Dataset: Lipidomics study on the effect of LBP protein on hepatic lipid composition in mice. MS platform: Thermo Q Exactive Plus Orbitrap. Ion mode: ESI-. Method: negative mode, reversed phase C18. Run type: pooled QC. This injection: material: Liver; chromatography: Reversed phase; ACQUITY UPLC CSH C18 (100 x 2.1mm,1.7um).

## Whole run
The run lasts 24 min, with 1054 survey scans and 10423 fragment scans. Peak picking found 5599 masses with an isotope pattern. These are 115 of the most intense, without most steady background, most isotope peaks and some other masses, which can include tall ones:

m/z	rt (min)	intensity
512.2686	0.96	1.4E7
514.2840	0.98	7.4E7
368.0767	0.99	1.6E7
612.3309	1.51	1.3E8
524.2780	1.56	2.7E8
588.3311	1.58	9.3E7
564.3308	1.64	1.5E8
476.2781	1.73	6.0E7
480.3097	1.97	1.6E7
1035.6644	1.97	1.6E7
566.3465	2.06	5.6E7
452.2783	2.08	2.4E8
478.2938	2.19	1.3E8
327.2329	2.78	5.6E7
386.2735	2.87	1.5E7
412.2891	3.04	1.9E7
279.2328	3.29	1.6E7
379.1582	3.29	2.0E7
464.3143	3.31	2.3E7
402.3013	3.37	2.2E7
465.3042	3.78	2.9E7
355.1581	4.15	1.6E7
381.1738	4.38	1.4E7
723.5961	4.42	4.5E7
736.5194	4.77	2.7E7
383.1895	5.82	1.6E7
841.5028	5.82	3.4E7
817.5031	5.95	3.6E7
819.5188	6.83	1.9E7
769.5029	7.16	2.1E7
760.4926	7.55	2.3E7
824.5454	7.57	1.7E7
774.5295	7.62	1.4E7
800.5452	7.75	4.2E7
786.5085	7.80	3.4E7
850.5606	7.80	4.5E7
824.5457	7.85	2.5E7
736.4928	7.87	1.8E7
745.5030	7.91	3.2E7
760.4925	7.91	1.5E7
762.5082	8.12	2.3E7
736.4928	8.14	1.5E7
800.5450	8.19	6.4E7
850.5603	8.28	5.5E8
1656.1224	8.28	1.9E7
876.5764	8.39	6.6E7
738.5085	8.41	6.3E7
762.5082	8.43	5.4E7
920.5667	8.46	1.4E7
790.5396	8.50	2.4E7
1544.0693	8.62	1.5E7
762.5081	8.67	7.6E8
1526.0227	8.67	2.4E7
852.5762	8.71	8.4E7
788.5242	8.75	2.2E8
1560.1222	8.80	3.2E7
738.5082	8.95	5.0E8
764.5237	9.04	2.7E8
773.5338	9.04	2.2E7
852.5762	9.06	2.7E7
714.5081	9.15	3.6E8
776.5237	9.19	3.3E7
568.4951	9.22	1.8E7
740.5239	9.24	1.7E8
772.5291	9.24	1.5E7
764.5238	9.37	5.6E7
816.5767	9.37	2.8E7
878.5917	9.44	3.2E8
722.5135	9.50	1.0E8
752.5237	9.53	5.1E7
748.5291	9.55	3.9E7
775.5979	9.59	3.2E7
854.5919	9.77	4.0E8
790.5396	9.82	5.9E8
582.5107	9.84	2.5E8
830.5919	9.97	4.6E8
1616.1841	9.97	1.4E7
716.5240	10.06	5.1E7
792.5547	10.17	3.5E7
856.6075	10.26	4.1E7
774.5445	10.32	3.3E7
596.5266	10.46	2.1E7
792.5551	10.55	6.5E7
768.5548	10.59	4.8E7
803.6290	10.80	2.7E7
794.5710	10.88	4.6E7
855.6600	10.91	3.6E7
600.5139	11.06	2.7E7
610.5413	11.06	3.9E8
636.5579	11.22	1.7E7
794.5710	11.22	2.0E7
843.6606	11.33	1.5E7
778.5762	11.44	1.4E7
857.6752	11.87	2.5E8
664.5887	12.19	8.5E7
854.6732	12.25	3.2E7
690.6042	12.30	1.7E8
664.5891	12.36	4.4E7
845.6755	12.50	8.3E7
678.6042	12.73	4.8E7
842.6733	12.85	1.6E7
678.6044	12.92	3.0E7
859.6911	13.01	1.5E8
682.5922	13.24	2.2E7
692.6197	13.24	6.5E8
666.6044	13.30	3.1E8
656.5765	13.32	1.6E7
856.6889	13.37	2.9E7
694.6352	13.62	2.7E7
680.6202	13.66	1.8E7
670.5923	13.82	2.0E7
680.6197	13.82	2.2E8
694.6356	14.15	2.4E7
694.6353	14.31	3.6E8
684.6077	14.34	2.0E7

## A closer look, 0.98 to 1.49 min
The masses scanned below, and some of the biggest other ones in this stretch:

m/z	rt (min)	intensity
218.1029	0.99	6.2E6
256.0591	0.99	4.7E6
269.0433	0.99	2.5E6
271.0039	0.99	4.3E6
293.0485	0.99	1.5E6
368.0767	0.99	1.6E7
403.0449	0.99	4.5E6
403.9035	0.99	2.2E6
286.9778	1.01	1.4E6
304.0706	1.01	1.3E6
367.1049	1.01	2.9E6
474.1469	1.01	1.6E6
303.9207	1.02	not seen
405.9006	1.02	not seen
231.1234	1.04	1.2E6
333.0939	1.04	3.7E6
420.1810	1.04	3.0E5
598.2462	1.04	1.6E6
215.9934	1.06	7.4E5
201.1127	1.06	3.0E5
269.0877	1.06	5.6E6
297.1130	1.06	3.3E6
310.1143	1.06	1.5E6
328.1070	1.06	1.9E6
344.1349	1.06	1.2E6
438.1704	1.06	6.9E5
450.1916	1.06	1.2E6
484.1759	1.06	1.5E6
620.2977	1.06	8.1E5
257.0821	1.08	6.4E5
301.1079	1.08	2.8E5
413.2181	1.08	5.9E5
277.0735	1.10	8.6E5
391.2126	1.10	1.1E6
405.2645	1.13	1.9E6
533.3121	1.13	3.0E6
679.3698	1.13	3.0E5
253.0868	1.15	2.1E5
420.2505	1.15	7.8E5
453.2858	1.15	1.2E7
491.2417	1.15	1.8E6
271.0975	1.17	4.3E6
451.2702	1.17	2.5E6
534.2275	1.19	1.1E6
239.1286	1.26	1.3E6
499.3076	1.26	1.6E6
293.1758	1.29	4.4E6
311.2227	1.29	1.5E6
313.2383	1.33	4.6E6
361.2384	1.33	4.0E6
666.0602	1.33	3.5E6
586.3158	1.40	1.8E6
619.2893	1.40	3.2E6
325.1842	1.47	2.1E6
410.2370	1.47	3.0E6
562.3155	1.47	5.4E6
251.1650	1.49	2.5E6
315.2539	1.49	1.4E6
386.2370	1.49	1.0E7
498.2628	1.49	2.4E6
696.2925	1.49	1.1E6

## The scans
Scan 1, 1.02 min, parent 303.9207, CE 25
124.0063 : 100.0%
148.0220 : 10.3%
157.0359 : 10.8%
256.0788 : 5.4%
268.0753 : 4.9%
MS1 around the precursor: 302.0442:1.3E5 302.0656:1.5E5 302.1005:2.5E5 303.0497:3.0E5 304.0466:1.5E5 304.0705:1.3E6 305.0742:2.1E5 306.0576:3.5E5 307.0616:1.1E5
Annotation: Reads as inorganic or metal-containing ion. A better scan would help confirm this.

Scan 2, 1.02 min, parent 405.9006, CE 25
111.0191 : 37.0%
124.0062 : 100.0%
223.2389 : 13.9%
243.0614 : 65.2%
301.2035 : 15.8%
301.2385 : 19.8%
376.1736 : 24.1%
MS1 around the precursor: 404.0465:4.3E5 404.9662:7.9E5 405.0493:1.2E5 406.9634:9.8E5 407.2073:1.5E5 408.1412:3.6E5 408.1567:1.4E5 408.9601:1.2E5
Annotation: Reads as inorganic or metal-containing ion. A better scan would help confirm this.

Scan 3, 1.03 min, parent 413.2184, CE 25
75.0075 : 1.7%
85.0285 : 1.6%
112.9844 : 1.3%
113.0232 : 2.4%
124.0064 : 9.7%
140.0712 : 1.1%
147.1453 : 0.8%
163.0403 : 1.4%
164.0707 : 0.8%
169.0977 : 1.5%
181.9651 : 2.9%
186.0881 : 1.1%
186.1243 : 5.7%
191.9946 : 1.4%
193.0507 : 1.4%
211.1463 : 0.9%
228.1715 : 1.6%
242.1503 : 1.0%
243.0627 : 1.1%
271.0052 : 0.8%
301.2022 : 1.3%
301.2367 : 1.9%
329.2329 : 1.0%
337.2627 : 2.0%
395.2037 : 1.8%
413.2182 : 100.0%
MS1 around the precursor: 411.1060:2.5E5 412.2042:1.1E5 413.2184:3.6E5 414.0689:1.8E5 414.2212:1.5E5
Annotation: Best ion formula, uncertain: C21H33O8-. A better scan would help confirm this.

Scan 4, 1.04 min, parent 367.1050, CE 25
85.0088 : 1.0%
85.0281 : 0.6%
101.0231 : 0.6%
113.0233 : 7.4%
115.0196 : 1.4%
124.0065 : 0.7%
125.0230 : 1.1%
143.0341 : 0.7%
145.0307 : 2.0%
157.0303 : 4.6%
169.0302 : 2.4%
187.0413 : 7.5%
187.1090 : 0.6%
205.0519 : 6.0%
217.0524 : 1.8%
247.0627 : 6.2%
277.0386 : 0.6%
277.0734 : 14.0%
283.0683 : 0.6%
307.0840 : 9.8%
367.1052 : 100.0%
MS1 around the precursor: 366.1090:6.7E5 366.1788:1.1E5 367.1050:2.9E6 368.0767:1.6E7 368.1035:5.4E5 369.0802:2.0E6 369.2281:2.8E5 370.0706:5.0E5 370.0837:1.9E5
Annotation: Neutral losses: C2H4O2 to 307.0840, C6H10O5 to 205.0519, C6H12O6 to 187.0413. No formula scored well. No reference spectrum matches.

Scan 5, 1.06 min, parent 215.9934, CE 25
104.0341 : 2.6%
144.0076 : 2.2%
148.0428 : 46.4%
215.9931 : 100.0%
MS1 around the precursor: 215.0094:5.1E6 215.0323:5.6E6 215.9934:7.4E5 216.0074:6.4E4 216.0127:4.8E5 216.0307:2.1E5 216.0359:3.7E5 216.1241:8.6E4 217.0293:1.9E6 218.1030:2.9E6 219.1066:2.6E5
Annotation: Reads as inorganic or metal-containing ion. A better scan would help confirm this. The spectrum may be mixed.

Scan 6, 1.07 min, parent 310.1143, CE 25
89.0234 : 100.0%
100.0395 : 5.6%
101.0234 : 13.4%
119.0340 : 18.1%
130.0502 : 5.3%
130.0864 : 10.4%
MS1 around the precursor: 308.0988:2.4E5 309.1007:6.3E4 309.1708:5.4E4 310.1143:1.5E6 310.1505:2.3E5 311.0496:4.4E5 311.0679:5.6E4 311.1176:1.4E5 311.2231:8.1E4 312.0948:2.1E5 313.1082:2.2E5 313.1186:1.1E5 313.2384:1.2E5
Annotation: Best ion formula, uncertain: C11H20NO9-.
Peak formulas, by exact mass:
  m/z 130.0864 C6H12NO2-
  m/z 130.0502 C5H8NO3-
  m/z 119.0340 C4H7O4-
  m/z 101.0234 C4H5O3-
  m/z 100.0395 C4H6NO2-
  m/z 89.0234 C3H5O3-

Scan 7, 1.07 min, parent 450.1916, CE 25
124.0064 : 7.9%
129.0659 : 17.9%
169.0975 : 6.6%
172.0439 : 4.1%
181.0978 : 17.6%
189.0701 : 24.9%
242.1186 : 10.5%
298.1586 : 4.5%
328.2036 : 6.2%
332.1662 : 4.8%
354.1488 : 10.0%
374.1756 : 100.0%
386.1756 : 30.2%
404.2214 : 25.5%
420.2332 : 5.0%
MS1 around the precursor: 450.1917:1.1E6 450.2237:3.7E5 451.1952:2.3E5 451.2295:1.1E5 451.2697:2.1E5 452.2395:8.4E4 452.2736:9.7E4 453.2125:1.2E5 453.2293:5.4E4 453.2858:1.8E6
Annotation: Best ion formula, uncertain: C18H32N3O8S-.
Peak formulas, by exact mass:
  m/z 386.1756 C17H28N3O5S-
  m/z 374.1756 C16H28N3O5S-
  m/z 354.1488 C16H24N3O4S-
  m/z 298.1586 C14H24N3O2S-
  m/z 181.0978 C9H13N2O2-
  m/z 172.0439 C7H10NO2S-
  m/z 169.0975 C8H13N2O2-
  m/z 129.0659 C5H9N2O2-
  m/z 124.0064 C2H6NO3S-

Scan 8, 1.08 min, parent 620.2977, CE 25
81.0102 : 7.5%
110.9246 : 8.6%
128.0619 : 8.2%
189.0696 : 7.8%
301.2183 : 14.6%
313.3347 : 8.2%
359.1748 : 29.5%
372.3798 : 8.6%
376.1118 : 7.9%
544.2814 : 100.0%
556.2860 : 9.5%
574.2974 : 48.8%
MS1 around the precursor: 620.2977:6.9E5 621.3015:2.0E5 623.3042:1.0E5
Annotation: Best ion formula, uncertain: C26H46N5O10S-.
Peak formulas, by exact mass:
  m/z 556.2860 C26H42N3O10-
  m/z 544.2814 C24H42N5O7S-
  m/z 189.0696 C7H13N2O2S-
  m/z 81.0102 C3HN2O-

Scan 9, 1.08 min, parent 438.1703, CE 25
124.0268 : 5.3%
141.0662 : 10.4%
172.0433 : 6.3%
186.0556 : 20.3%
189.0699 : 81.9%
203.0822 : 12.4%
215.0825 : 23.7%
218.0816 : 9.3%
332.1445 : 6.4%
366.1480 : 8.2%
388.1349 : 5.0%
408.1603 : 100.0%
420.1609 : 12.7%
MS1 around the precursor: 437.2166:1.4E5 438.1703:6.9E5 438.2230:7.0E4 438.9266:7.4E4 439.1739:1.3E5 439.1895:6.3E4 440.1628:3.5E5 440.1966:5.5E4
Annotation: Ion C20H28N3O6S-, likely [M-H]- of C20H29N3O6S; structure open. Another ion of the same compound would help confirm this.
Peak formulas, by exact mass:
  m/z 408.1603 C19H26N3O5S-
  m/z 366.1480 C17H24N3O4S-
  m/z 218.0816 C12H12NO3-
  m/z 215.0825 C12H11N2O2-
  m/z 203.0822 C11H11N2O2-
  m/z 172.0433 C7H10NO2S-
  m/z 141.0662 C6H9N2O2-

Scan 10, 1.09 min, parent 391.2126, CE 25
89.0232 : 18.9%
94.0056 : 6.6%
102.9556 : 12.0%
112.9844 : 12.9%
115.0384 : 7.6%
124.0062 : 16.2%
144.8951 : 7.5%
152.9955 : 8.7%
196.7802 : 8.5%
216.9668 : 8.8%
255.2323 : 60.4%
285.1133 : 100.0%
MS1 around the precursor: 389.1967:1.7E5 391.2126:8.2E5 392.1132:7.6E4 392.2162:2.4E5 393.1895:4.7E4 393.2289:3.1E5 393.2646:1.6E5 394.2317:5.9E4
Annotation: Best ion formula, uncertain: C22H31O6-. A better scan would help confirm this.

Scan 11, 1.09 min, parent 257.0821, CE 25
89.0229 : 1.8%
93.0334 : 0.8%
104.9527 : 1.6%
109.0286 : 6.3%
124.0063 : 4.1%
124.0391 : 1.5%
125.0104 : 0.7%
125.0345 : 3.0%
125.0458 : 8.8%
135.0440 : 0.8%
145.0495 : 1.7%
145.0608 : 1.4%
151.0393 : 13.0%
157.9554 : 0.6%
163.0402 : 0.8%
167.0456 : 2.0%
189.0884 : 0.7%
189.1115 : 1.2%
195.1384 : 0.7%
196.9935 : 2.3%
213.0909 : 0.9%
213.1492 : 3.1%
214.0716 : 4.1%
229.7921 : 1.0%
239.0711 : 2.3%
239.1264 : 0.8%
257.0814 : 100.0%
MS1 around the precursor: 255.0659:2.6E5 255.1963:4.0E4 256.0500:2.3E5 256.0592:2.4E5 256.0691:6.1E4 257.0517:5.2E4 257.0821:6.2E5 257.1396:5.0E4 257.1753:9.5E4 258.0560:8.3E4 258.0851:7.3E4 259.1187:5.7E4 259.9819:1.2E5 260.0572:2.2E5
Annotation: Ion C15H13O4-, likely [M-H]- of C15H14O4; structure open.

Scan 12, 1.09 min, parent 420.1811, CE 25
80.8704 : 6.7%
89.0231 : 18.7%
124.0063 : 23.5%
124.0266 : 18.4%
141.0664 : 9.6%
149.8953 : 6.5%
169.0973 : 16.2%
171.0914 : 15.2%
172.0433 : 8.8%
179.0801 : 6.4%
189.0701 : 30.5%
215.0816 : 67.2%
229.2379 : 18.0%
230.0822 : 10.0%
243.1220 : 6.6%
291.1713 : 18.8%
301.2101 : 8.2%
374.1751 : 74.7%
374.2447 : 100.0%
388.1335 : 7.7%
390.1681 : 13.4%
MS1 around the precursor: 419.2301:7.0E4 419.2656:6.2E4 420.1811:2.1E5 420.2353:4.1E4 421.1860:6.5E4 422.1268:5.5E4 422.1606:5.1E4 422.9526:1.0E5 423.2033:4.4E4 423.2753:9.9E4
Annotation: Neutral losses: CH2O2 to 374.1751. No formula scored well. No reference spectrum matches.

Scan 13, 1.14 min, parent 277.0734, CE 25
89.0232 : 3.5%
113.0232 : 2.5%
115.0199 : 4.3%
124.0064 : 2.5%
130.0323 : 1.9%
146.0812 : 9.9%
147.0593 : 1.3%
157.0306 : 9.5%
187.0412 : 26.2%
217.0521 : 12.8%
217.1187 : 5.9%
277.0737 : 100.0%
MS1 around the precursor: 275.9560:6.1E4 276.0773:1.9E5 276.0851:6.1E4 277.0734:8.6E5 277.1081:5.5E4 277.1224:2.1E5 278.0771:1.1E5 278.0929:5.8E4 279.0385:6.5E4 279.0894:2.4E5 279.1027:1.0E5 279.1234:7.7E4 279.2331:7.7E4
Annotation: Neutral losses: C2H4O2 to 217.0521, C6H10O5 to 115.0199. No formula scored well. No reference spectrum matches.

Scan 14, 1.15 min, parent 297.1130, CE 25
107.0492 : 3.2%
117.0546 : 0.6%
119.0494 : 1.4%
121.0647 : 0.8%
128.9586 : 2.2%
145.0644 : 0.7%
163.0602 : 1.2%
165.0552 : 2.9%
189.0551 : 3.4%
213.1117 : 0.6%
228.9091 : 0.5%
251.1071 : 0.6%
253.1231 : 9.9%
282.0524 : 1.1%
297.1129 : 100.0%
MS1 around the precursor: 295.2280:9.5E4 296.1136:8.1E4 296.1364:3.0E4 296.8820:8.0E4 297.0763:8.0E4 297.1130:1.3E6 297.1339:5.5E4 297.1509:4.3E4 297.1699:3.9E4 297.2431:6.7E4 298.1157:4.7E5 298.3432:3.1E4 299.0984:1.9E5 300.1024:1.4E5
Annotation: [M-H]-, C18H18O4, O=C1OCC(Cc2cccc(O)c2)C1Cc1cccc(O)c1, Enterolactone [level 2].
Peak formulas, by exact mass:
  m/z 297.1129 C18H17O4- precursor
  m/z 253.1231 C17H17O2-
  m/z 251.1071 C17H15O2-
  m/z 189.0551 C11H9O3-
  m/z 165.0552 C9H9O3-
  m/z 119.0494 C8H7O-
  m/z 107.0492 C7H7O- (piece *Cc1cccc(O)c1)

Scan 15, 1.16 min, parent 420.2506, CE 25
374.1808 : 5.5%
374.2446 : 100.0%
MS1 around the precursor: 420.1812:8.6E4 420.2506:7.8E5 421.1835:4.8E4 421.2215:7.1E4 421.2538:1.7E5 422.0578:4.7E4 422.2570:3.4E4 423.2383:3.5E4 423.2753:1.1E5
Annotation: Best ion formula, uncertain: C22H34N3O5-.
Peak formulas, by exact mass:
  m/z 374.2446 C21H32N3O3-

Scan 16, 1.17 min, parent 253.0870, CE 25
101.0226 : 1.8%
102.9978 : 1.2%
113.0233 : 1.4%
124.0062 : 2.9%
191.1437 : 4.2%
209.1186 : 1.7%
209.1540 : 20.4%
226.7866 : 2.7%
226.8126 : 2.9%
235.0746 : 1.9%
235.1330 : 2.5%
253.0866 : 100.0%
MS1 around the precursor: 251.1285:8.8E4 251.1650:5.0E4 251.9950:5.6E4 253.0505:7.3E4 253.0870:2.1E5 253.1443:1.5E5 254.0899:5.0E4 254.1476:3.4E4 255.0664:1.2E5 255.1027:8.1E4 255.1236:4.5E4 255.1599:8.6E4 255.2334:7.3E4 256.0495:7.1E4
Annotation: Ion formula C16H13O3-; adduct and structure open. Another ion of the same compound would help confirm this. The spectrum may be mixed.

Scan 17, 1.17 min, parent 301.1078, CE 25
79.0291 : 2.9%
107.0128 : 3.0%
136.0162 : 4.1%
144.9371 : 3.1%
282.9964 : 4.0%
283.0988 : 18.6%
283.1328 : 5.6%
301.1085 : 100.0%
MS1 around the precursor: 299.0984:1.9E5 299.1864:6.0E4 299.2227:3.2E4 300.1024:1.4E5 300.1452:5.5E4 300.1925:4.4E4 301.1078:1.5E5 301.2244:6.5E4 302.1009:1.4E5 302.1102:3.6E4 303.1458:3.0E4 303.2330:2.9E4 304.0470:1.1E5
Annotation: Best ion formula, uncertain: C17H17O5-. A better scan would help confirm this.

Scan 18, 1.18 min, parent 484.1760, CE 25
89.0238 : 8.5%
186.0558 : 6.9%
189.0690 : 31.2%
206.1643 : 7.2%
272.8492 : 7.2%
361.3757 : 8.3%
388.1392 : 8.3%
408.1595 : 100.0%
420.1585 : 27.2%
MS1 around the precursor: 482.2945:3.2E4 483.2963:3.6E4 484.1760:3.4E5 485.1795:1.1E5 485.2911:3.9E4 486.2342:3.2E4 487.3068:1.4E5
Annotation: Comes out with scan 9, and together they fit one molecule, C20H29N3O6S, as [M-H]- there and [M+HCOO]- here. So this ion is probably C21H30N3O8S-.
Peak formulas, by exact mass:
  m/z 420.1585 C20H26N3O5S-
  m/z 408.1595 C19H26N3O5S-
  m/z 388.1392 C20H22NO7-
  m/z 89.0238 C3H5O3-

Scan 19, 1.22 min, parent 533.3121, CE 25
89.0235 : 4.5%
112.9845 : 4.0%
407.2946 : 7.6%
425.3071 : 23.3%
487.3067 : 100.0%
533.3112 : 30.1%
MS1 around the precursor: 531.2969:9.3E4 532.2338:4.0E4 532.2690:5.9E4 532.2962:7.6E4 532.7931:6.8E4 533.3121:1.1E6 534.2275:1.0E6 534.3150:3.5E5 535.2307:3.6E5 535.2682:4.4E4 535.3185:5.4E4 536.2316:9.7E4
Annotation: Ion formula C30H45O8-; adduct and structure open.
Peak formulas, by exact mass:
  m/z 533.3112 C30H45O8- precursor
  m/z 487.3067 C29H43O6-
  m/z 407.2946 C28H39O2-
  m/z 89.0235 C3H5O3-

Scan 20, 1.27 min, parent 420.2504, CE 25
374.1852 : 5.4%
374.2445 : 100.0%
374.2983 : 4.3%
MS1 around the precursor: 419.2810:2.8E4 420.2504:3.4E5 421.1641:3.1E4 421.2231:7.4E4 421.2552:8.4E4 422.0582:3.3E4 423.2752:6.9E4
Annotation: Ion formula C22H34N3O5-; adduct and structure open.
Peak formulas, by exact mass:
  m/z 374.2445 C21H32N3O3-

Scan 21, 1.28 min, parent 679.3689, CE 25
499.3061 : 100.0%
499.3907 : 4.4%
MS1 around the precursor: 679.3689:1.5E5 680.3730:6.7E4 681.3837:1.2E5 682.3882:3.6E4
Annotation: Ion formula C36H55O12-; adduct and structure open.
Peak formulas, by exact mass:
  m/z 499.3061 C30H43O6-

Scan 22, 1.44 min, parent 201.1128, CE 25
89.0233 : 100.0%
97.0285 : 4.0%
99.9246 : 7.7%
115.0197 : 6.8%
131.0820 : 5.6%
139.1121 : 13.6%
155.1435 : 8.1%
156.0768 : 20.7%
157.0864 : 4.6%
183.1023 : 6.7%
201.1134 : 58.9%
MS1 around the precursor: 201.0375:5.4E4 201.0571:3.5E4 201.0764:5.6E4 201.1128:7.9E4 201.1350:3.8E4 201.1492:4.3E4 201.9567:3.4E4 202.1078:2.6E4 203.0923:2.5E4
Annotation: Best ion formula, uncertain: C10H17O4-. May be an in-source fragment. The spectrum may be mixed.

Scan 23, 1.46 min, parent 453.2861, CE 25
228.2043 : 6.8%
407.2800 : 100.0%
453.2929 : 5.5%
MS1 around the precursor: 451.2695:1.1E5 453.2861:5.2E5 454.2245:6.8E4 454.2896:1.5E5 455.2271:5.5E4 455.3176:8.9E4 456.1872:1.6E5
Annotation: Ion formula C25H41O7-; adduct and structure open. Likely class: Steroids and steroid derivatives.
Peak formulas, by exact mass:
  m/z 407.2800 C24H39O5-

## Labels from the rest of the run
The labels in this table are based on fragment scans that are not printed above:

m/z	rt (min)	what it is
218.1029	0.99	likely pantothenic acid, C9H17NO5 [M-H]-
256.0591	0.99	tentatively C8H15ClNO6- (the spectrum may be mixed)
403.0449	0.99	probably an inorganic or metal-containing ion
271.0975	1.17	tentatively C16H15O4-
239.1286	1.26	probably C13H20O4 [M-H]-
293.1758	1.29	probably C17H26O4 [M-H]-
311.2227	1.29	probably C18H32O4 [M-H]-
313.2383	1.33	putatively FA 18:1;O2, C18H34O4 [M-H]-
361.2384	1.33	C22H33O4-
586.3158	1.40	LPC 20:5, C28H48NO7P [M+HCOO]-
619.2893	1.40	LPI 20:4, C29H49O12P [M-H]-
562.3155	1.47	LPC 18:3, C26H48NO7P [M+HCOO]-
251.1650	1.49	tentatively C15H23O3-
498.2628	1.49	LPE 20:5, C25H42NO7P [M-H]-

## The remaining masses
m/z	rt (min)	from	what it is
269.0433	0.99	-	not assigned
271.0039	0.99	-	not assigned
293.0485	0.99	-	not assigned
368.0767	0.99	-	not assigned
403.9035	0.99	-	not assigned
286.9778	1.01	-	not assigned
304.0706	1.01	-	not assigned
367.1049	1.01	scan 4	not assigned
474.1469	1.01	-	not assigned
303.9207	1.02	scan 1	probably an inorganic or metal-containing ion (not in the survey scan, so doubtful)
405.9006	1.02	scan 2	probably an inorganic or metal-containing ion (not in the survey scan, so doubtful)
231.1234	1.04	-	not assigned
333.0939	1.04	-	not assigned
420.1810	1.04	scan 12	not assigned
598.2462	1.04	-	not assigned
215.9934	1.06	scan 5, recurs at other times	probably an inorganic or metal-containing ion (perhaps background, or a peak's tail)
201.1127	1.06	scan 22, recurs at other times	tentatively C10H17O4- (the spectrum may be mixed) (perhaps background, or a peak's tail)
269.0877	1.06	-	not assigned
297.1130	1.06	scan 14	putatively Enterolactone, C18H18O4 [M-H]-
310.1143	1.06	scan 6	tentatively C11H20NO9-
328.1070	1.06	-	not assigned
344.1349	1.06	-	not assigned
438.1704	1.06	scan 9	probably C20H29N3O6S [M-H]-
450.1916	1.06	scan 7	tentatively C18H32N3O8S-
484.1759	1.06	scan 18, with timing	probably [M+HCOO]- of the molecule that gives 438.1704 (C20H29N3O6S)
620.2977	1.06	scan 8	tentatively C26H46N5O10S-
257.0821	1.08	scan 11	probably C15H14O4 [M-H]-
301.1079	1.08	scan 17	tentatively C17H17O5-
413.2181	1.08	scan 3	tentatively C21H33O8-
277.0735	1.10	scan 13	not assigned
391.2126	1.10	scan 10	tentatively C22H31O6-
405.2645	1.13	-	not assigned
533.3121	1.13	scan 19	C30H45O8-
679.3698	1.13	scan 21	C36H55O12-
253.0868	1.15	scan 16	probably C16H13O3- (the spectrum may be mixed)
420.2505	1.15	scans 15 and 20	tentatively C22H34N3O5-
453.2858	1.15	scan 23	C25H41O7-
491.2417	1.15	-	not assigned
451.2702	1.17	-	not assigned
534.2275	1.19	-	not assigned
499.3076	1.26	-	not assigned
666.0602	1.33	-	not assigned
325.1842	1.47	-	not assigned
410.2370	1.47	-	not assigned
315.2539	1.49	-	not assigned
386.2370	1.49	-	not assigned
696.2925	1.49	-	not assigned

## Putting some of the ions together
- At 1.06 min, 2 masses probably come from one molecule, C20H29N3O6S: 438.1704 [M-H]- and 484.1759 [M+HCOO]-.